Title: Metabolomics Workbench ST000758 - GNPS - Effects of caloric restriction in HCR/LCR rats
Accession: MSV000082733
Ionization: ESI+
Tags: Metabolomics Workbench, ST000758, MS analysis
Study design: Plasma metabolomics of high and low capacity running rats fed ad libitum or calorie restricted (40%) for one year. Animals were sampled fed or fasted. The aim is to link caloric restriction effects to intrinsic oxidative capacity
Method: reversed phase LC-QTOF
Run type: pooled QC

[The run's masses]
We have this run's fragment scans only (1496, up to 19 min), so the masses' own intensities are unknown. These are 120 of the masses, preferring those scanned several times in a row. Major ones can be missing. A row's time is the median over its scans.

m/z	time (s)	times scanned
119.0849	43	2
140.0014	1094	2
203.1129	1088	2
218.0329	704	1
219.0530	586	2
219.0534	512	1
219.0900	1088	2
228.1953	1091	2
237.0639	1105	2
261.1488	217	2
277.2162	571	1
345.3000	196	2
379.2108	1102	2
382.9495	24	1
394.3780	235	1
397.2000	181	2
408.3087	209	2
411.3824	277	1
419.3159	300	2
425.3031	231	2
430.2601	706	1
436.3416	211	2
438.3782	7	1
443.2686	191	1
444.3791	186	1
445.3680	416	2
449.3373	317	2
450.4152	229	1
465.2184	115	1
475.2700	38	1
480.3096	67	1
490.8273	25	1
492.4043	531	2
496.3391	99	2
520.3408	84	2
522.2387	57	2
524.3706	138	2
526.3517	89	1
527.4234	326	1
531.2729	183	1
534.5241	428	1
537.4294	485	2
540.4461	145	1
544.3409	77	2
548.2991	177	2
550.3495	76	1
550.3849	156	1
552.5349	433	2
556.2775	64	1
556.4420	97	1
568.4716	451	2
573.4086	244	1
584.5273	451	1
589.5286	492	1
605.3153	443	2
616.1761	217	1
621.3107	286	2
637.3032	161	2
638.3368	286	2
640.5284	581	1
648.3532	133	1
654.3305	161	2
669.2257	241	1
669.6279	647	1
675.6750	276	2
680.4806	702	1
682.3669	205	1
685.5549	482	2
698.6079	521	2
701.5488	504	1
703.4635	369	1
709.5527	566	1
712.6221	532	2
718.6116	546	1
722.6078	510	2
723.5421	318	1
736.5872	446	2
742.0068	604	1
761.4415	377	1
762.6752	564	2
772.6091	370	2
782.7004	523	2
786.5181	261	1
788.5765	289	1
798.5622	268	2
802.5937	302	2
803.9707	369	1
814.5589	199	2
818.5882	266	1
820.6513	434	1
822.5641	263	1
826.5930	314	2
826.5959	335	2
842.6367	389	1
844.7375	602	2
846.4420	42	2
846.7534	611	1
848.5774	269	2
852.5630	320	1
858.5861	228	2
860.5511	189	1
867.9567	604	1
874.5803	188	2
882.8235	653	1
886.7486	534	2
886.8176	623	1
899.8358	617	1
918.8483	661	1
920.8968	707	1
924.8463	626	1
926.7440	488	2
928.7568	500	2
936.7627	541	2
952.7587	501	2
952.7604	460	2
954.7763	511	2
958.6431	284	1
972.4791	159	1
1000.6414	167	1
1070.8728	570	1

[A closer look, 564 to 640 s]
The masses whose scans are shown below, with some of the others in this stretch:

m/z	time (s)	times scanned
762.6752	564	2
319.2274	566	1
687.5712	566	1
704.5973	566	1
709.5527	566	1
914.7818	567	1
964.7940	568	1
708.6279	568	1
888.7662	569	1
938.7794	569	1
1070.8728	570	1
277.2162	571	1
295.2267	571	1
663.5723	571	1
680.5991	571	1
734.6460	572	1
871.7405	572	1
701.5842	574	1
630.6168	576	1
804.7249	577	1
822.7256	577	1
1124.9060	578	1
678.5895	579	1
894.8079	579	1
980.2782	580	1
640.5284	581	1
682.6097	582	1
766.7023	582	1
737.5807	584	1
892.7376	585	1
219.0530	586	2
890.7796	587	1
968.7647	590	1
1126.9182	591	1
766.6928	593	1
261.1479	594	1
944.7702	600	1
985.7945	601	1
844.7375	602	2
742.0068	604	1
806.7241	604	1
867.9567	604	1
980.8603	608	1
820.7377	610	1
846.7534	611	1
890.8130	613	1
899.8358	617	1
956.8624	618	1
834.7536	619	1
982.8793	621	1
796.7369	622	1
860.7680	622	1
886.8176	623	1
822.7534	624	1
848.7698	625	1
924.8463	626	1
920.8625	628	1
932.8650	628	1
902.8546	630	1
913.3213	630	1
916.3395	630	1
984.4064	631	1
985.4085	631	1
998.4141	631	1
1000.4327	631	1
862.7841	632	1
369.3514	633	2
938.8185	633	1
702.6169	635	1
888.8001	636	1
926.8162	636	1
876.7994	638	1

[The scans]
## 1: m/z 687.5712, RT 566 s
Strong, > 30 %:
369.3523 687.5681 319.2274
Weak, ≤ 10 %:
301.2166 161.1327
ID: Tentatively the lipid CE 20:5;O (C47H74O3, [M+H]+). Another ion of the same compound would help confirm this.
Annotated peaks:
- 301.2166 C20H29O2+
- 319.2274 C20H31O3+
- 369.3523 C27H45+
- 687.5681 C47H75O3+ (precursor)

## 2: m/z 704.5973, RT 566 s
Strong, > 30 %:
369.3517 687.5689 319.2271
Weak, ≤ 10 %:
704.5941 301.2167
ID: Elutes with scan 1, and the two masses fit one molecule, C47H74O3, as [M+H]+ there and [M+NH4]+ here. Likely the lipid CE 20:5;O (C47H74O3, [M+NH4]+).
Annotated peaks:
- 301.2167 C20H29O2+
- 319.2271 C20H31O3+
- 369.3517 C27H45+
- 687.5689 C47H75O3+
- 704.5941 C47H78NO3+ (precursor)

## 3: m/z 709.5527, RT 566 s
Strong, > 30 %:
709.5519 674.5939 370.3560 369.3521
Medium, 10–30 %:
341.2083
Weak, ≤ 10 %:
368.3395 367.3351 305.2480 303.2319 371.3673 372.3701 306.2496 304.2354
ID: Comes out with scan 2, and together they fit one molecule, C47H74O3, as [M+NH4]+ there and [M+Na]+ here. So this ion is probably C47H74NaO3+.
Annotated peaks:
- 305.2480 C20H33O2+
- 341.2083 C20H30NaO3+
- 709.5519 C47H74NaO3+ (precursor)

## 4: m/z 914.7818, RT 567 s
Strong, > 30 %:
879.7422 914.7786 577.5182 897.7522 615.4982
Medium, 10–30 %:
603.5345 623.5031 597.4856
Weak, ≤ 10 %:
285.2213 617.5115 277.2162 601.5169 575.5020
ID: Tentative composition C57H104NO7+.
Annotated peaks:
- 277.2162 C18H29O2+
- 285.2213 C20H29O+
- 577.5182 C37H69O4+
- 597.4856 C39H65O4+
- 601.5169 C39H69O4+
- 603.5345 C39H71O4+
- 615.4982 C39H67O5+
- 879.7422 C57H99O6+
- 897.7522 C57H101O7+
- 914.7786 C57H104NO7+ (precursor)

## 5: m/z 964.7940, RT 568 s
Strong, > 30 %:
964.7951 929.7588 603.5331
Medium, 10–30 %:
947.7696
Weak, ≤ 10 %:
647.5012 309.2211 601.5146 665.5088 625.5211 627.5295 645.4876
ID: Tentative composition C61H106NO7+.
Annotated peaks:
- 309.2211 C22H29O+
- 603.5331 C39H71O4+
- 625.5211 C41H69O4+
- 647.5012 C43H67O4+
- 929.7588 C61H101O6+
- 947.7696 C61H103O7+
- 964.7951 C61H106NO7+ (precursor)

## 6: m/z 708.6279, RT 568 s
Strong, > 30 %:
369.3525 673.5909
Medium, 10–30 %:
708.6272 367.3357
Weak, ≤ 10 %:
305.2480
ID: Ion C47H82NO3+, likely [M+NH4]+ of C47H78O3; structure open. Likely class: Steroids and steroid derivatives.
Annotated peaks:
- 305.2480 C20H33O2+
- 367.3357 C27H43+
- 369.3525 C27H45+
- 673.5909 C47H77O2+
- 708.6272 C47H82NO3+ (precursor)

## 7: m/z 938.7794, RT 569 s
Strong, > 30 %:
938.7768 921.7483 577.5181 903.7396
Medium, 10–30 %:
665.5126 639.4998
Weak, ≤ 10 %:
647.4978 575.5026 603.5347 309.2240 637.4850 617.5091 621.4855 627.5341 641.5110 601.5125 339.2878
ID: Tentative composition C59H104NO7+. This scan alone may not settle the call.

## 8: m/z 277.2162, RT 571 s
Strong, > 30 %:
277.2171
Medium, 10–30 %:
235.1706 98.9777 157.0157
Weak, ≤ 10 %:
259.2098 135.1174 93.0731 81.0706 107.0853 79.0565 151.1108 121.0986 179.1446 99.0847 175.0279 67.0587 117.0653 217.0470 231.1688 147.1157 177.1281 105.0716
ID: The ion is C18H29O2+.

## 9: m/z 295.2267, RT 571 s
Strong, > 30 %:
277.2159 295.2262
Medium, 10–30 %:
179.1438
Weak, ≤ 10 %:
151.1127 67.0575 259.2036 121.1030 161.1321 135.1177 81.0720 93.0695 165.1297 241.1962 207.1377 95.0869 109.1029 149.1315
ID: Level 3: C18H30O3 | [M+H]+ | FA 18:3;O or isomer.
Annotated peaks:
- 93.0695 C7H9+
- 135.1177 C10H15+
- 151.1127 C10H15O+
- 161.1321 C12H17+
- 179.1438 C12H19O+
- 241.1962 C18H25+
- 277.2159 C18H29O2+
- 295.2262 C18H31O3+ (precursor)

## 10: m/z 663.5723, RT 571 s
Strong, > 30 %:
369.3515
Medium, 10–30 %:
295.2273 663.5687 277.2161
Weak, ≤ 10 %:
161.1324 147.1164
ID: Ion C45H75O3+, likely [M+H]+ of C45H74O3; structure open. Likely class: Steroids and steroid derivatives.
Candidates for C45H74O3 [M+H]+, with the chance of each:
- CCCCCc1oc(CCCCCCC(=O)OC2CCC3(C)C(=CCC4C3CCC3(C)C(C(C)CCCC(C)C)CCC43)C2)c(C)c1C 0.14
- none of these 0.86
Annotated peaks:
- 277.2161 C18H29O2+
- 295.2273 C18H31O3+
- 369.3515 C27H45+
- 663.5687 C45H75O3+ (precursor)

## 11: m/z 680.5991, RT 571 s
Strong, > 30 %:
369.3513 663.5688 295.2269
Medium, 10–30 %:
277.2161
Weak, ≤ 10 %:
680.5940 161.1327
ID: Comes out with scan 10, and the two masses fit one molecule, C45H74O3, as [M+H]+ there and [M+NH4]+ here. So this ion is probably C45H78NO3+.
Candidates for C45H74O3 [M+NH4]+, with the chance of each:
- CCCCCc1oc(CCCCCCC(=O)OC2CCC3(C)C(=CCC4C3CCC3(C)C(C(C)CCCC(C)C)CCC43)C2)c(C)c1C 0.14
- CCCc1oc(CCCCCCCCC(=O)OC2CCC3(C)C(=CCC4C3CCC3(C)C(C(C)CCCC(C)C)CCC43)C2)c(C)c1C 0.10
- none of these 0.76
Annotated peaks:
- 277.2161 C18H29O2+
- 295.2269 C18H31O3+
- 369.3513 C27H45+
- 663.5688 C45H75O3+
- 680.5940 C45H78NO3+ (precursor)

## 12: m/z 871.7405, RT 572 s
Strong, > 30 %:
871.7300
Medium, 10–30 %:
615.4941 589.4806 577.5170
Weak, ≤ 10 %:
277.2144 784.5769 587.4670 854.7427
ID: Tentative composition C55H99O7+. Another ion of the same compound would help confirm this.

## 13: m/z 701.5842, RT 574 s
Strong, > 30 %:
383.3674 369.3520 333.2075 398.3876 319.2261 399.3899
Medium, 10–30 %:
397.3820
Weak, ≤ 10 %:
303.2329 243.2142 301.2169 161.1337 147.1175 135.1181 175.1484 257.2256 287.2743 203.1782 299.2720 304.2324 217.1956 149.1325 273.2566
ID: Tentative composition C48H77O3+. Another ion of the same compound would help confirm this.
Annotated peaks:
- 135.1181 C10H15+
- 147.1175 C11H15+
- 161.1337 C12H17+
- 175.1484 C13H19+
- 257.2256 C19H29+
- 287.2743 C21H35+
- 301.2169 C20H29O2+
- 303.2329 C20H31O2+
- 319.2261 C20H31O3+
- 369.3520 C27H45+
- 383.3674 C28H47+
- 397.3820 C29H49+

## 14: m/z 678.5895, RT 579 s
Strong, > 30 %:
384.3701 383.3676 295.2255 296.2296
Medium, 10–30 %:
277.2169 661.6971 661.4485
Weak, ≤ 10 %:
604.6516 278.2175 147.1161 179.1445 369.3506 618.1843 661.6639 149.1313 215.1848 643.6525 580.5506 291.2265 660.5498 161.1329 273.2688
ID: Tentative composition C46H77O3+. The selected precursor is its M+1 isotope peak.

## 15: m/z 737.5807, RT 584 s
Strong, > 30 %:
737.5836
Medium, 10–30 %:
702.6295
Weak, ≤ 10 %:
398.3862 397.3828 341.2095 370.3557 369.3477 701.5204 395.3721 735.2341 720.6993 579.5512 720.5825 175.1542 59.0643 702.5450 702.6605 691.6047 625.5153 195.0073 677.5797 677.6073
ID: Tentative composition C39H82N2O8P+. Another ion of the same compound would help confirm this.
Annotated peaks:
- 369.3477 C22H45N2O2+
- 397.3828 C29H49+
- 702.5450 C39H77NO7P+
- 737.5836 C39H82N2O8P+ (precursor)

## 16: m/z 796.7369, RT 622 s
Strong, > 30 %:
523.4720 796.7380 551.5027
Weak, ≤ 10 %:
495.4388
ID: [M+NH4]+ of TG 46:0, C49H94O6 (rule-based lipid annotation).
Annotated peaks:
- 523.4720 C33H63O4+
- 551.5027 C35H67O4+
- 796.7380 C49H98NO6+ (precursor)

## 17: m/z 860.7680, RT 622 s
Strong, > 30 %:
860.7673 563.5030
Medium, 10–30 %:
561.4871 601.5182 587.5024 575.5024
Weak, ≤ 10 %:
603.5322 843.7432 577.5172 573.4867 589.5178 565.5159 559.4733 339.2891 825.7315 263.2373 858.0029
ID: Level 3: TG 51:3 | C54H98O6 | [M+NH4]+. Only the total of carbons and double bonds is known.
Annotated peaks:
- 559.4733 C36H63O4+
- 561.4871 C36H65O4+
- 563.5030 C36H67O4+
- 573.4867 C37H65O4+
- 575.5024 C37H67O4+
- 577.5172 C37H69O4+
- 587.5024 C38H67O4+
- 589.5178 C38H69O4+
- 601.5182 C39H69O4+
- 843.7432 C54H99O6+
- 860.7673 C54H102NO6+ (precursor)

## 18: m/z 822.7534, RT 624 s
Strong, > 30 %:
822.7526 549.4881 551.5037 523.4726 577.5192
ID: triacylglycerol; TG 48:1; C51H96O6; [M+NH4]+.
Annotated peaks:
- 523.4726 C33H63O4+
- 549.4881 C35H65O4+
- 551.5037 C35H67O4+
- 577.5192 C37H69O4+
- 822.7526 C51H100NO6+ (precursor)

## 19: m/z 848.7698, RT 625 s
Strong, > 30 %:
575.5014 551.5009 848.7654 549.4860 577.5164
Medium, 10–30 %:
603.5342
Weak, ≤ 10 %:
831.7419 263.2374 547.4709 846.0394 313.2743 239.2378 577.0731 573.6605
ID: Lipid: TG 50:2 (C53H98O6, [M+NH4]+).
Annotated peaks:
- 239.2378 C16H31O+
- 263.2374 C18H31O+
- 313.2743 C19H37O3+
- 547.4709 C35H63O4+
- 549.4860 C35H65O4+
- 575.5014 C37H67O4+
- 603.5342 C39H71O4+
- 831.7419 C53H99O6+
- 848.7654 C53H102NO6+ (precursor)

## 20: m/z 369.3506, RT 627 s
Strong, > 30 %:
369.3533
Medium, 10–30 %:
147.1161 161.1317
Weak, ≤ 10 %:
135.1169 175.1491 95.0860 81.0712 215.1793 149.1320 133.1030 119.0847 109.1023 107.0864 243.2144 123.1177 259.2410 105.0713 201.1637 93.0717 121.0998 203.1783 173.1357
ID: The ion is C27H45+. This scan alone may not settle the call.

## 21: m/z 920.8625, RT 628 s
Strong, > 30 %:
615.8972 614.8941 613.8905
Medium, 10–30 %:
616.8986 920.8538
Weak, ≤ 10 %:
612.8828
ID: Tentative composition C58H114NO6+. This scan alone may not settle the call. Some main peaks are unassigned, so the spectrum may be mixed.

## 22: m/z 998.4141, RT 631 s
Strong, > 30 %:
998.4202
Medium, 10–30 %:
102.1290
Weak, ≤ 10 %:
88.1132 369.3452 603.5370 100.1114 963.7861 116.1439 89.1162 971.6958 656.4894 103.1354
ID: By mass alone: 116.1439 C7H18N+, 102.1290 C6H16N+, 100.1114 C6H14N+, 88.1132 C5H14N+. No confident formula. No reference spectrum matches.

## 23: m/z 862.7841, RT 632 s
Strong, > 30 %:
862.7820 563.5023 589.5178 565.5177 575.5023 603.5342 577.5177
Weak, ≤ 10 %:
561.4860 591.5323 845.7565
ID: [M+NH4]+ of TG 51:2, C54H100O6 (rule-based lipid annotation). Only the total of carbons and double bonds is known.
Annotated peaks:
- 561.4860 C36H65O4+
- 563.5023 C36H67O4+
- 565.5177 C36H69O4+
- 575.5023 C37H67O4+
- 577.5177 C37H69O4+
- 589.5178 C38H69O4+
- 603.5342 C39H71O4+
- 845.7565 C54H101O6+
- 862.7820 C54H104NO6+ (precursor)

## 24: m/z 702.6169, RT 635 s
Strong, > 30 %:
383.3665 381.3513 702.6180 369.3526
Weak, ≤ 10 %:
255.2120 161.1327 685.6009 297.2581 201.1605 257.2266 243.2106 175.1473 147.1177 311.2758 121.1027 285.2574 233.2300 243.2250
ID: [M+NH4]+ of C48H76O2: SE 28:1/20:5, CCC=CCC=CCC=CCC=CCC=CCCCC(=O)OC1CCC2(C)C(=CCC3C2CCC2(C)C(C(C)CCC(C)C(C)C)CCC32)C1, or an isomer much like it. Likely class: Steroids and steroid derivatives.
Candidates for C48H76O2 [M+NH4]+, with the chance of each:
- SE 28:1/20:5, CCC=CCC=CCC=CCC=CCC=CCCCC(=O)OC1CCC2(C)C(=CCC3C2CCC2(C)C(C(C)CCC(C)C(C)C)CCC32)C1 0.47
- none of these 0.53
Annotated peaks:
- 161.1327 C12H17+
- 243.2106 C18H27+
- 255.2120 C19H27+
- 257.2266 C19H29+
- 297.2581 C22H33+
- 369.3526 C27H45+
- 381.3513 C28H45+
- 383.3665 C28H47+
- 702.6180 C48H80NO2+ (precursor)

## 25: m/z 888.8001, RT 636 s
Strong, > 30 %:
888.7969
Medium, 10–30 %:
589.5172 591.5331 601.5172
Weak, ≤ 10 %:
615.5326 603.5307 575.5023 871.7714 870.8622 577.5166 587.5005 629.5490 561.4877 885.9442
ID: [M+NH4]+ of TG 53:3, C56H102O6 (rule-based lipid annotation). Sum composition; the individual chains are not resolved.
Annotated peaks:
- 575.5023 C37H67O4+
- 589.5172 C38H69O4+
- 591.5331 C38H71O4+
- 601.5172 C39H69O4+
- 615.5326 C40H71O4+
- 629.5490 C41H73O4+
- 888.7969 C56H106NO6+ (precursor)

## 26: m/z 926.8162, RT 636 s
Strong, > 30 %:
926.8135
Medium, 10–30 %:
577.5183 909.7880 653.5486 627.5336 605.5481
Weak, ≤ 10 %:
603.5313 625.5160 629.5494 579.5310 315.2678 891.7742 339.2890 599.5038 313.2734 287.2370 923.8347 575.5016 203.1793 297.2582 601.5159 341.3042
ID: [M+NH4]+ of TG 56:5, C59H104O6 (rule-based lipid annotation).
Annotated peaks:
- 203.1793 C15H23+
- 287.2370 C20H31O+
- 313.2734 C19H37O3+
- 315.2678 C22H35O+
- 339.2890 C21H39O3+
- 575.5016 C37H67O4+
- 577.5183 C37H69O4+
- 599.5038 C39H67O4+
- 605.5481 C39H73O4+
- 627.5336 C41H71O4+
- 629.5494 C41H73O4+
- 653.5486 C43H73O4+
- 909.7880 C59H105O6+
- 926.8135 C59H108NO6+ (precursor)

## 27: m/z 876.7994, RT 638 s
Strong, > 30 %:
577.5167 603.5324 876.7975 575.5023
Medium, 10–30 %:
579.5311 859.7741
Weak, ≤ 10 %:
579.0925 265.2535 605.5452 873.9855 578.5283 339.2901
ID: triacylglycerol; TG 52:2; C55H102O6; [M+NH4]+.
Annotated peaks:
- 265.2535 C18H33O+
- 575.5023 C37H67O4+
- 603.5324 C39H71O4+
- 859.7741 C55H103O6+
- 876.7975 C55H106NO6+ (precursor)

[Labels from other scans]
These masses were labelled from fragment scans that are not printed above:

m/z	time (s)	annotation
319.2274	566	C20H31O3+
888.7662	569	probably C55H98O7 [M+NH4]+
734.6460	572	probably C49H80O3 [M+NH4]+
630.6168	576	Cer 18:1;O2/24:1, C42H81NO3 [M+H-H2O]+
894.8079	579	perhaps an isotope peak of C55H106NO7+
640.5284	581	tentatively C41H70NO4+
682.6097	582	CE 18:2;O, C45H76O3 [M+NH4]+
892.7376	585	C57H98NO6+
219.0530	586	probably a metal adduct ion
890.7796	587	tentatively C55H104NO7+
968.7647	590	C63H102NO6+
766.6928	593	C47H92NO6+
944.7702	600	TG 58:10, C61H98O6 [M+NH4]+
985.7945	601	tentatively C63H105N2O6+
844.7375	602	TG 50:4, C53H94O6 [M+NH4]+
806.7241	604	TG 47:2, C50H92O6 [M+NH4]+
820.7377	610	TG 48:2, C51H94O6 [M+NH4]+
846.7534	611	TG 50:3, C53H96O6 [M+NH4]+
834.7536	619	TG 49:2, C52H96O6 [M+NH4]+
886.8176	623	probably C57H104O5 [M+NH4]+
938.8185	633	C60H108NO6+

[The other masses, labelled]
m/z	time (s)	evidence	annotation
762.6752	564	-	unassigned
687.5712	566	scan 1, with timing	probably [M+H]+ of the molecule that gives 704.5973 (likely CE 20:5;O)
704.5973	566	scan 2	likely CE 20:5;O, C47H74O3 [M+NH4]+
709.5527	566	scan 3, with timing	probably [M+Na]+ of the molecule that gives 704.5973 (likely CE 20:5;O)
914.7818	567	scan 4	tentatively C57H104NO7+
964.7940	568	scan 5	tentatively C61H106NO7+
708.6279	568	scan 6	probably C47H78O3 [M+NH4]+
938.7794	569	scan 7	tentatively C59H104NO7+
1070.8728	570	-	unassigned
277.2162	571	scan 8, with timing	probably [M+H-H2O]+ of the molecule that gives 295.2267 (tentatively FA 18:3;O or an isomer)
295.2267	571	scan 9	tentatively FA 18:3;O or an isomer, C18H30O3 [M+H]+
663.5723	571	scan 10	probably C45H74O3 [M+H]+
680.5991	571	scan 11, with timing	probably [M+NH4]+ of the molecule that gives 663.5723 (C45H74O3)
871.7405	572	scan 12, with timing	probably [M+H]+ of the molecule that gives 888.7662 (C55H98O7)
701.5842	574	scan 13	tentatively C48H77O3+
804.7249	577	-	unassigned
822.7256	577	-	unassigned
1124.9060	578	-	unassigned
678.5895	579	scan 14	perhaps an isotope peak of C46H77O3+
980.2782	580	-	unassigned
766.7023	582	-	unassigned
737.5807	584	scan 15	tentatively C39H82N2O8P+
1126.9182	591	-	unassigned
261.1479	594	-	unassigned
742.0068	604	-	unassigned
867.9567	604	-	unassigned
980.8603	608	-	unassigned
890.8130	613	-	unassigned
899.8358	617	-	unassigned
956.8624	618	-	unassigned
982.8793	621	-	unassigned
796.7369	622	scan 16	TG 46:0, C49H94O6 [M+NH4]+
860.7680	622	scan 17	TG 51:3, C54H98O6 [M+NH4]+
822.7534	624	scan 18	TG 48:1, C51H96O6 [M+NH4]+
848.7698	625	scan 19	TG 50:2, C53H98O6 [M+NH4]+
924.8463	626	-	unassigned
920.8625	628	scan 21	tentatively C58H114NO6+ (the spectrum may be mixed)
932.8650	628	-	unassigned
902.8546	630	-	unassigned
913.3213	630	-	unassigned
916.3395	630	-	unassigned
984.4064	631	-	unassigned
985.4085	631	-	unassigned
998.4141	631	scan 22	unassigned
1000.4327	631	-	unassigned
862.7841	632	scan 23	TG 51:2, C54H100O6 [M+NH4]+
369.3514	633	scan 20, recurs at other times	probably C27H45+ (perhaps background, or a peak's tail)
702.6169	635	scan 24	SE 28:1/20:5 or an isomer, C48H76O2 [M+NH4]+
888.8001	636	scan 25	TG 53:3, C56H102O6 [M+NH4]+
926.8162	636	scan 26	TG 56:5, C59H104O6 [M+NH4]+
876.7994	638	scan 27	TG 52:2, C55H102O6 [M+NH4]+

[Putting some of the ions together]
- At 566 s, 3 masses probably come from one molecule, likely CE 20:5;O (C47H74O3): 704.5973 [M+NH4]+, 687.5712 [M+H]+ and 709.5527 [M+Na]+.
- At 569 s, 2 masses probably come from one molecule, C55H98O7: 888.7662 [M+NH4]+ and 871.7405 [M+H]+.
- At 571 s, 2 masses probably come from one molecule, tentatively FA 18:3;O or an isomer (C18H30O3): 295.2267 [M+H]+ and 277.2162 [M+H-H2O]+.
- At 571 s, 2 masses probably come from one molecule, C45H74O3: 663.5723 [M+H]+ and 680.5991 [M+NH4]+.